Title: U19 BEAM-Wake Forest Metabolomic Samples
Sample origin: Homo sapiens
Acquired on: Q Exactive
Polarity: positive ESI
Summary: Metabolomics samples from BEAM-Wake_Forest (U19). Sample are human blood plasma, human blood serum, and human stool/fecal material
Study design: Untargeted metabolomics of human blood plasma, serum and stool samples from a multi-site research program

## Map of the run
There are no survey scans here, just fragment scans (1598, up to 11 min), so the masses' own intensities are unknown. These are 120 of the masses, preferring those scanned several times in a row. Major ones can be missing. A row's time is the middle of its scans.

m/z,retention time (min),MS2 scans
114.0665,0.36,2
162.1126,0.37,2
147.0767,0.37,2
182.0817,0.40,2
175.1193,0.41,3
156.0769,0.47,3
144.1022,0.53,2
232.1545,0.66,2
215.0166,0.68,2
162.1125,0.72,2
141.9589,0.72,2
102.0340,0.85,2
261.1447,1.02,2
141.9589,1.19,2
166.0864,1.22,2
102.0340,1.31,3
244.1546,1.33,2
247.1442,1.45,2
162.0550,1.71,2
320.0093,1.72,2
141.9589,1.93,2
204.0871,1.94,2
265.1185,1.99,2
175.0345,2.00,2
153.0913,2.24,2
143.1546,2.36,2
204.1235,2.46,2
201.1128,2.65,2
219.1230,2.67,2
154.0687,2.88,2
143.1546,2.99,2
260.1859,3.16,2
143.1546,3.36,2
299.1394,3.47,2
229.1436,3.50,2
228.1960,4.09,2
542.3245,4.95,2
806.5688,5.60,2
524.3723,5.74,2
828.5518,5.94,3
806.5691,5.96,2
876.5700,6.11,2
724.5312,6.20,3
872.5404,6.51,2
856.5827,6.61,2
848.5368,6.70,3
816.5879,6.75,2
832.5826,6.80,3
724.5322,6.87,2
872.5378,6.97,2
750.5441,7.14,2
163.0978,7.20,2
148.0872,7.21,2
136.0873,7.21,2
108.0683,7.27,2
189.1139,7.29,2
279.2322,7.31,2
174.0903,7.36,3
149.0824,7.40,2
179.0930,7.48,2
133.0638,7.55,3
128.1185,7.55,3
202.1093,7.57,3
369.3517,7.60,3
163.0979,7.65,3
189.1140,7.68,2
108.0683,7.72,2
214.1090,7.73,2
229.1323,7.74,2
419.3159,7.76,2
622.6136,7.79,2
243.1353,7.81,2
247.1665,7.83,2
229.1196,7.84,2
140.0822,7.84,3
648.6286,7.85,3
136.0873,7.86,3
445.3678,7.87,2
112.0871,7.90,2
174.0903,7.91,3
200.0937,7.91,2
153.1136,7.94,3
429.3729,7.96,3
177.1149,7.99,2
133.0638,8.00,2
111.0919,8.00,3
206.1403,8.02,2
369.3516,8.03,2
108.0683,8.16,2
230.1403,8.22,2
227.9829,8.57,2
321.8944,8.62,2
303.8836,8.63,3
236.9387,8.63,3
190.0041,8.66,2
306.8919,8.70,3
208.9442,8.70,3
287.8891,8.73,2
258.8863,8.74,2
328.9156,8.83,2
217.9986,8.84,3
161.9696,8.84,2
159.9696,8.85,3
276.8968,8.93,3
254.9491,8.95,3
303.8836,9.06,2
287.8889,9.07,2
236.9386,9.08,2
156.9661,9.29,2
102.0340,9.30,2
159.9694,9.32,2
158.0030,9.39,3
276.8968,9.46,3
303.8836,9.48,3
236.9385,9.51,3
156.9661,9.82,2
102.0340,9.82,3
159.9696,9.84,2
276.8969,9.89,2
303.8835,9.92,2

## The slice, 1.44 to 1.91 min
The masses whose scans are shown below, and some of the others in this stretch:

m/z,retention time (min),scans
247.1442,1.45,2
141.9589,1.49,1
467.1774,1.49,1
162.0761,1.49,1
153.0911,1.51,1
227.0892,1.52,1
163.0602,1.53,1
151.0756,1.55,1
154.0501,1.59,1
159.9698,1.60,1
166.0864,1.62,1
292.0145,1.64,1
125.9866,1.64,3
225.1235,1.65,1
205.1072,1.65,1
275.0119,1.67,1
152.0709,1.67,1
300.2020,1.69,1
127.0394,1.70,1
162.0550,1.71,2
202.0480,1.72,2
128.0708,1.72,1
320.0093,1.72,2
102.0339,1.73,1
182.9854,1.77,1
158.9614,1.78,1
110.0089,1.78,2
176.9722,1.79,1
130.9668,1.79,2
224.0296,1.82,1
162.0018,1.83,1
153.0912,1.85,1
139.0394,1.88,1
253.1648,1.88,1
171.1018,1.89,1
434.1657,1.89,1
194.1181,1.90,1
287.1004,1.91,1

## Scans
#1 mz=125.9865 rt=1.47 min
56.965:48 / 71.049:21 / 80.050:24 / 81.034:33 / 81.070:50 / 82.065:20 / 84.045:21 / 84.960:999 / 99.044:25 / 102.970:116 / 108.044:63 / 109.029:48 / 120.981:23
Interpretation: Probably not a sample metabolite as such: calcium adduct ion, CaC3H4NO2+.

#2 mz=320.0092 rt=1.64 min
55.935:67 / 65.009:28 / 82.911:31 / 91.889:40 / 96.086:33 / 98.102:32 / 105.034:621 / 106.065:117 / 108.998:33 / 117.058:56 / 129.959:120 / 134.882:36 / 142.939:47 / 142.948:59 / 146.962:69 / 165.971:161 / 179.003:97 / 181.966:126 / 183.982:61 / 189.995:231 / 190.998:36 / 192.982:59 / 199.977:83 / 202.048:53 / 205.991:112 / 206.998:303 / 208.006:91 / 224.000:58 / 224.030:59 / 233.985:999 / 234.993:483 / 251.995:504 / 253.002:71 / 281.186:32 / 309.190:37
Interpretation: Probably not a sample metabolite as such: iron adduct ion, FeC12H12N2O5+.

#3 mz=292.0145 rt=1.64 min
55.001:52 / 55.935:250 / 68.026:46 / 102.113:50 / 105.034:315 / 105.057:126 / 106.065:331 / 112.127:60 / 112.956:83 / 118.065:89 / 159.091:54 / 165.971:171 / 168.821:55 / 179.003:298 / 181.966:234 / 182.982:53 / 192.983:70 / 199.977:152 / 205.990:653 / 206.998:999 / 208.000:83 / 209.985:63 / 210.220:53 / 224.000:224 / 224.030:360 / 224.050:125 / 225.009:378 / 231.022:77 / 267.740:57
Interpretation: Probably not a sample metabolite as such: iron adduct ion, FeC11H12N2O4+.

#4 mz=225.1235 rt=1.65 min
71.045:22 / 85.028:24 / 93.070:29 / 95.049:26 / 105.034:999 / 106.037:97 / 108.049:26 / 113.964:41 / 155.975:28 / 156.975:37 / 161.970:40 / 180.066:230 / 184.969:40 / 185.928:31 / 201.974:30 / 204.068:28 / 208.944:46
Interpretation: Likely formula C11H13NO3 ([M+NH4]+, ion C11H17N2O3+).

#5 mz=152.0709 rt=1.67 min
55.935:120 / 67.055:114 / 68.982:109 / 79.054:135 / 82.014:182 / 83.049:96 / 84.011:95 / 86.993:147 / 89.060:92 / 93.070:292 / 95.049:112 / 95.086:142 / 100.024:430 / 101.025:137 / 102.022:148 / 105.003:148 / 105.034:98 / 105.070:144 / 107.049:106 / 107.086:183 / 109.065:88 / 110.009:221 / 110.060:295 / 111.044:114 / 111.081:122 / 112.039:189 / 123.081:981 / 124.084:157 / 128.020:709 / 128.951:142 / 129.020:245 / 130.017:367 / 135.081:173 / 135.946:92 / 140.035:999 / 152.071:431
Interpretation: Assigned product ions: 112.039 C5H6NO2+, 110.060 C6H8NO+, 93.070 C7H9+, 79.054 C6H7+. Likely formula C8H9NO2 ([M+H]+, ion C8H10NO2+). Some main peaks are unassigned, so the spectrum may be mixed.

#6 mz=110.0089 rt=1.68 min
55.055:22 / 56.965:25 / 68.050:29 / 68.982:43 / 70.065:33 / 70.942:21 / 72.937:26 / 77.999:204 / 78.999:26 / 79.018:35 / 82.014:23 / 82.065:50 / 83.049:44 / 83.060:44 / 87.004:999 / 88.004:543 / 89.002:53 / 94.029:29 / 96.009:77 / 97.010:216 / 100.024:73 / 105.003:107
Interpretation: Probably not a sample metabolite as such: magnesium adduct ion, MgC3H4NO2+. A better scan would help confirm this.

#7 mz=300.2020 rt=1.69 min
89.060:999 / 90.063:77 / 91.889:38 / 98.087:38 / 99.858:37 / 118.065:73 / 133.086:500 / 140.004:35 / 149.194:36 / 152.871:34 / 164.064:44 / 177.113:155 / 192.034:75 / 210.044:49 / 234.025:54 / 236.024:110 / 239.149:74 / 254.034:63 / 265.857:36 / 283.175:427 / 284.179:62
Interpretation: [M+NH4]+ of C12H26O7; best candidate, uncertain: Hexaethylene glycol, OCCOCCOCCOCCOCCOCCO. Class: Organooxygen compounds.
Ranked candidates for C12H26O7 [M+NH4]+: Hexaethylene glycol, OCCOCCOCCOCCOCCOCCO (0.69) | something else (0.31)

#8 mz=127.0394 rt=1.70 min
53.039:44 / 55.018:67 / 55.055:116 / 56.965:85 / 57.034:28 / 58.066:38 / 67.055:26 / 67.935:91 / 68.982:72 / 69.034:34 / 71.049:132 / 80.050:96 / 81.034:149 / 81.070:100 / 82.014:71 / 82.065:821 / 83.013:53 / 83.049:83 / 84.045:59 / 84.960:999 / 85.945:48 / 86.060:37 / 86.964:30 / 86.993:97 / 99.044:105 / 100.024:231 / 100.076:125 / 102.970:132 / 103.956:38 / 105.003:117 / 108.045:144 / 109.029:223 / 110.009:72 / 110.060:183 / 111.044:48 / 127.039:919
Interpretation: Tentative composition C6H7O3+. A better scan would help confirm this. Some main peaks are unassigned, so the spectrum may be mixed.

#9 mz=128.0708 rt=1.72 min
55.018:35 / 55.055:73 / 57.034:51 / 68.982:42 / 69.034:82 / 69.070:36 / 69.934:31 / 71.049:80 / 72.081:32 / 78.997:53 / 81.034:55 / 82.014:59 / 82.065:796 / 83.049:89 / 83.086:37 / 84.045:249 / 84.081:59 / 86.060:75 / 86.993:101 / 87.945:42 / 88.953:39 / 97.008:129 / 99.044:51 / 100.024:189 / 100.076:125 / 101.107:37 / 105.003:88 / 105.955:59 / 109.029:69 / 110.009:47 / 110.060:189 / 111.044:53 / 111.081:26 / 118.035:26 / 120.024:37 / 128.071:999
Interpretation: Peaks explained: 110.060 C6H8NO+, 100.076 C5H10NO+, 84.045 C4H6NO+, 83.049 C5H7O+, 82.065 C5H8N+, 69.034 C4H5O+. Composition C6H10NO2+; not identified further.
Ranked candidates for C6H11NO3 [M+H-H2O]+: Allysine, NC(CCCC=O)C(=O)O (0.09) | 4-amino-5-oxohexanoic acid, CC(=O)C(N)CCC(=O)O (0.05) | something else (0.86)

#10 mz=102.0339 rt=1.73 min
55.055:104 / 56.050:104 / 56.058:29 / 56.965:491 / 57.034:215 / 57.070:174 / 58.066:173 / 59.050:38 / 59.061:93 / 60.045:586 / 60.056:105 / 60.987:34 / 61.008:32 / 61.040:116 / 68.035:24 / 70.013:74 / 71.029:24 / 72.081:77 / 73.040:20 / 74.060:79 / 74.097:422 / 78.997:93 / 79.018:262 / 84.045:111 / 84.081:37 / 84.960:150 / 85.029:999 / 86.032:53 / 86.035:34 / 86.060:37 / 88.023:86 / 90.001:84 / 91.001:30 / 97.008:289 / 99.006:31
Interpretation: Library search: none. Formula: undetermined.

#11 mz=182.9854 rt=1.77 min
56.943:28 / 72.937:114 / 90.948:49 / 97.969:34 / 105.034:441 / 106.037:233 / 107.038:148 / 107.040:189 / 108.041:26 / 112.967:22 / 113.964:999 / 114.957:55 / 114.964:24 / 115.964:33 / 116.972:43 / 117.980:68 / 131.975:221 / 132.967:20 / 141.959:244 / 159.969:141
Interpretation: Reads as inorganic or metal-containing ion.

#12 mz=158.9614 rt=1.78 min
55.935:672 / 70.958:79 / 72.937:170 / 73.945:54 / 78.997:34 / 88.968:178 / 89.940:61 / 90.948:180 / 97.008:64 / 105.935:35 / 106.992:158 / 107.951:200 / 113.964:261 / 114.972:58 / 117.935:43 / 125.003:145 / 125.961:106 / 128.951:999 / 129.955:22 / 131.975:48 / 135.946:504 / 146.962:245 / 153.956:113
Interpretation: Reads as salt cluster ion.

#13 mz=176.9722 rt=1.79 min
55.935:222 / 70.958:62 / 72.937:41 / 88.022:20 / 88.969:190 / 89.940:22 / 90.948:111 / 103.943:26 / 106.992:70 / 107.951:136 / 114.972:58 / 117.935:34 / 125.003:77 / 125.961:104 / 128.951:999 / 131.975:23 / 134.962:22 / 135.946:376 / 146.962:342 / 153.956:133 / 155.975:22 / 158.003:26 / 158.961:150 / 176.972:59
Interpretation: Reads as inorganic or metal-containing ion.

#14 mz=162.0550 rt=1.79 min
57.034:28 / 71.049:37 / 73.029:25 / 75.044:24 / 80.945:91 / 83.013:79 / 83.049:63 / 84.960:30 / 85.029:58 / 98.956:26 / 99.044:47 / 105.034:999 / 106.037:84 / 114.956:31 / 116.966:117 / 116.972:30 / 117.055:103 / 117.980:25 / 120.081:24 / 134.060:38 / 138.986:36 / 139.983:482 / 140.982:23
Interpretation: Composition C9H8NO2+; not identified further.
Ranked candidates: Hippuric acid, O=C(O)CNC(=O)c1ccccc1 as [M+H-H2O]+ (0.46) | 2-phenyloxazol-5(4H)-one, O=C1CN=C(c2ccccc2)O1 as [M+H]+ (0.06) | something else (0.48)

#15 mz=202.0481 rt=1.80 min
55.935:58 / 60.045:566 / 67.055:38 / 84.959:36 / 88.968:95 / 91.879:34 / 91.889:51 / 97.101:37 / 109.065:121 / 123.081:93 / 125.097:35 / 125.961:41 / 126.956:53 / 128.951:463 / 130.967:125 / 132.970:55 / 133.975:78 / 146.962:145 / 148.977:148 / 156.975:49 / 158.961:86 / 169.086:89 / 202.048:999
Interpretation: Tentative composition C9H9NNaO3+. This ion alone may not settle the call.

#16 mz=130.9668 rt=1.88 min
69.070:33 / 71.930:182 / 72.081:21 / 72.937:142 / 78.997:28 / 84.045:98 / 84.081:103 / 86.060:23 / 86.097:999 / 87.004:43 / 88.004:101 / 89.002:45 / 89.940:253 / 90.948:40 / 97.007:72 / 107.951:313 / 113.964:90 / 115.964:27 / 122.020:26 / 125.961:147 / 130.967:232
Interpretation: Probably not a sample metabolite as such: iron adduct ion, FeC2H5NO2+.

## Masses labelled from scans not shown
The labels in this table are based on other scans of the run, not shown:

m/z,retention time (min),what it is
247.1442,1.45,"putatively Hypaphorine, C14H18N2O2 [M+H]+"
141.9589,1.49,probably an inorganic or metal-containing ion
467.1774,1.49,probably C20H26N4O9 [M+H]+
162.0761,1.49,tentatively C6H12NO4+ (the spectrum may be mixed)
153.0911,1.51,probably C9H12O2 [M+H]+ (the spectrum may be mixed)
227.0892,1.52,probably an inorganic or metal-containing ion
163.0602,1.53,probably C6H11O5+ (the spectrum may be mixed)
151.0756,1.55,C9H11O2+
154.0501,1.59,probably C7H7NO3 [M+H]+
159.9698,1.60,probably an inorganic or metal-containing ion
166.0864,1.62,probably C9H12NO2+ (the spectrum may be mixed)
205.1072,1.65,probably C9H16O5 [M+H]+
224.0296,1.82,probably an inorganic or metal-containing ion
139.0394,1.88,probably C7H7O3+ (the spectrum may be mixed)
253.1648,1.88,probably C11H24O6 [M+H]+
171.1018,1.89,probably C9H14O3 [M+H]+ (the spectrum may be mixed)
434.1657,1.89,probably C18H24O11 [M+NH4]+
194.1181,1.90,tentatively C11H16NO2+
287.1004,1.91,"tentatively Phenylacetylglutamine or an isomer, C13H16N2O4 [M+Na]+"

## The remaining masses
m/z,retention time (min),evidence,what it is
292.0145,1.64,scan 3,probably an iron adduct ion
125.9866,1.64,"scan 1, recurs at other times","probably a calcium adduct ion (perhaps background, or a peak's tail)"
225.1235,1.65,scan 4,probably C11H13NO3 [M+NH4]+
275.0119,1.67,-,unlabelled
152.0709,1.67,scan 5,probably C8H9NO2 [M+H]+ (the spectrum may be mixed)
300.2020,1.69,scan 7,"tentatively Hexaethylene glycol, C12H26O7 [M+NH4]+, usually a lab contaminant"
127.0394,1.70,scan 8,tentatively C6H7O3+ (the spectrum may be mixed)
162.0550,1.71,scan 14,C9H8NO2+
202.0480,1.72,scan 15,tentatively C9H9NNaO3+
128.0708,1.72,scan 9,C6H10NO2+
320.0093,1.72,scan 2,probably an iron adduct ion
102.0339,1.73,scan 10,unlabelled
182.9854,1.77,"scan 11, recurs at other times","probably an inorganic or metal-containing ion (perhaps background, or a peak's tail)"
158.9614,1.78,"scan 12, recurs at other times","probably a salt cluster ion (perhaps background, or a peak's tail)"
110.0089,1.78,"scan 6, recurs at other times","probably a magnesium adduct ion (perhaps background, or a peak's tail)"
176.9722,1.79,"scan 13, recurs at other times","probably an inorganic or metal-containing ion (perhaps background, or a peak's tail)"
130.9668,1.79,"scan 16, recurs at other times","probably an iron adduct ion (perhaps background, or a peak's tail)"
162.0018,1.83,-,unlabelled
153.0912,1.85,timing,probably [M+H-H2O]+ of the molecule that gives 171.1018 (C9H14O3)

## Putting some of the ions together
- At 1.89 min, 2 masses probably come from one molecule, C9H14O3: 171.1018 [M+H]+ and 153.0912 [M+H-H2O]+.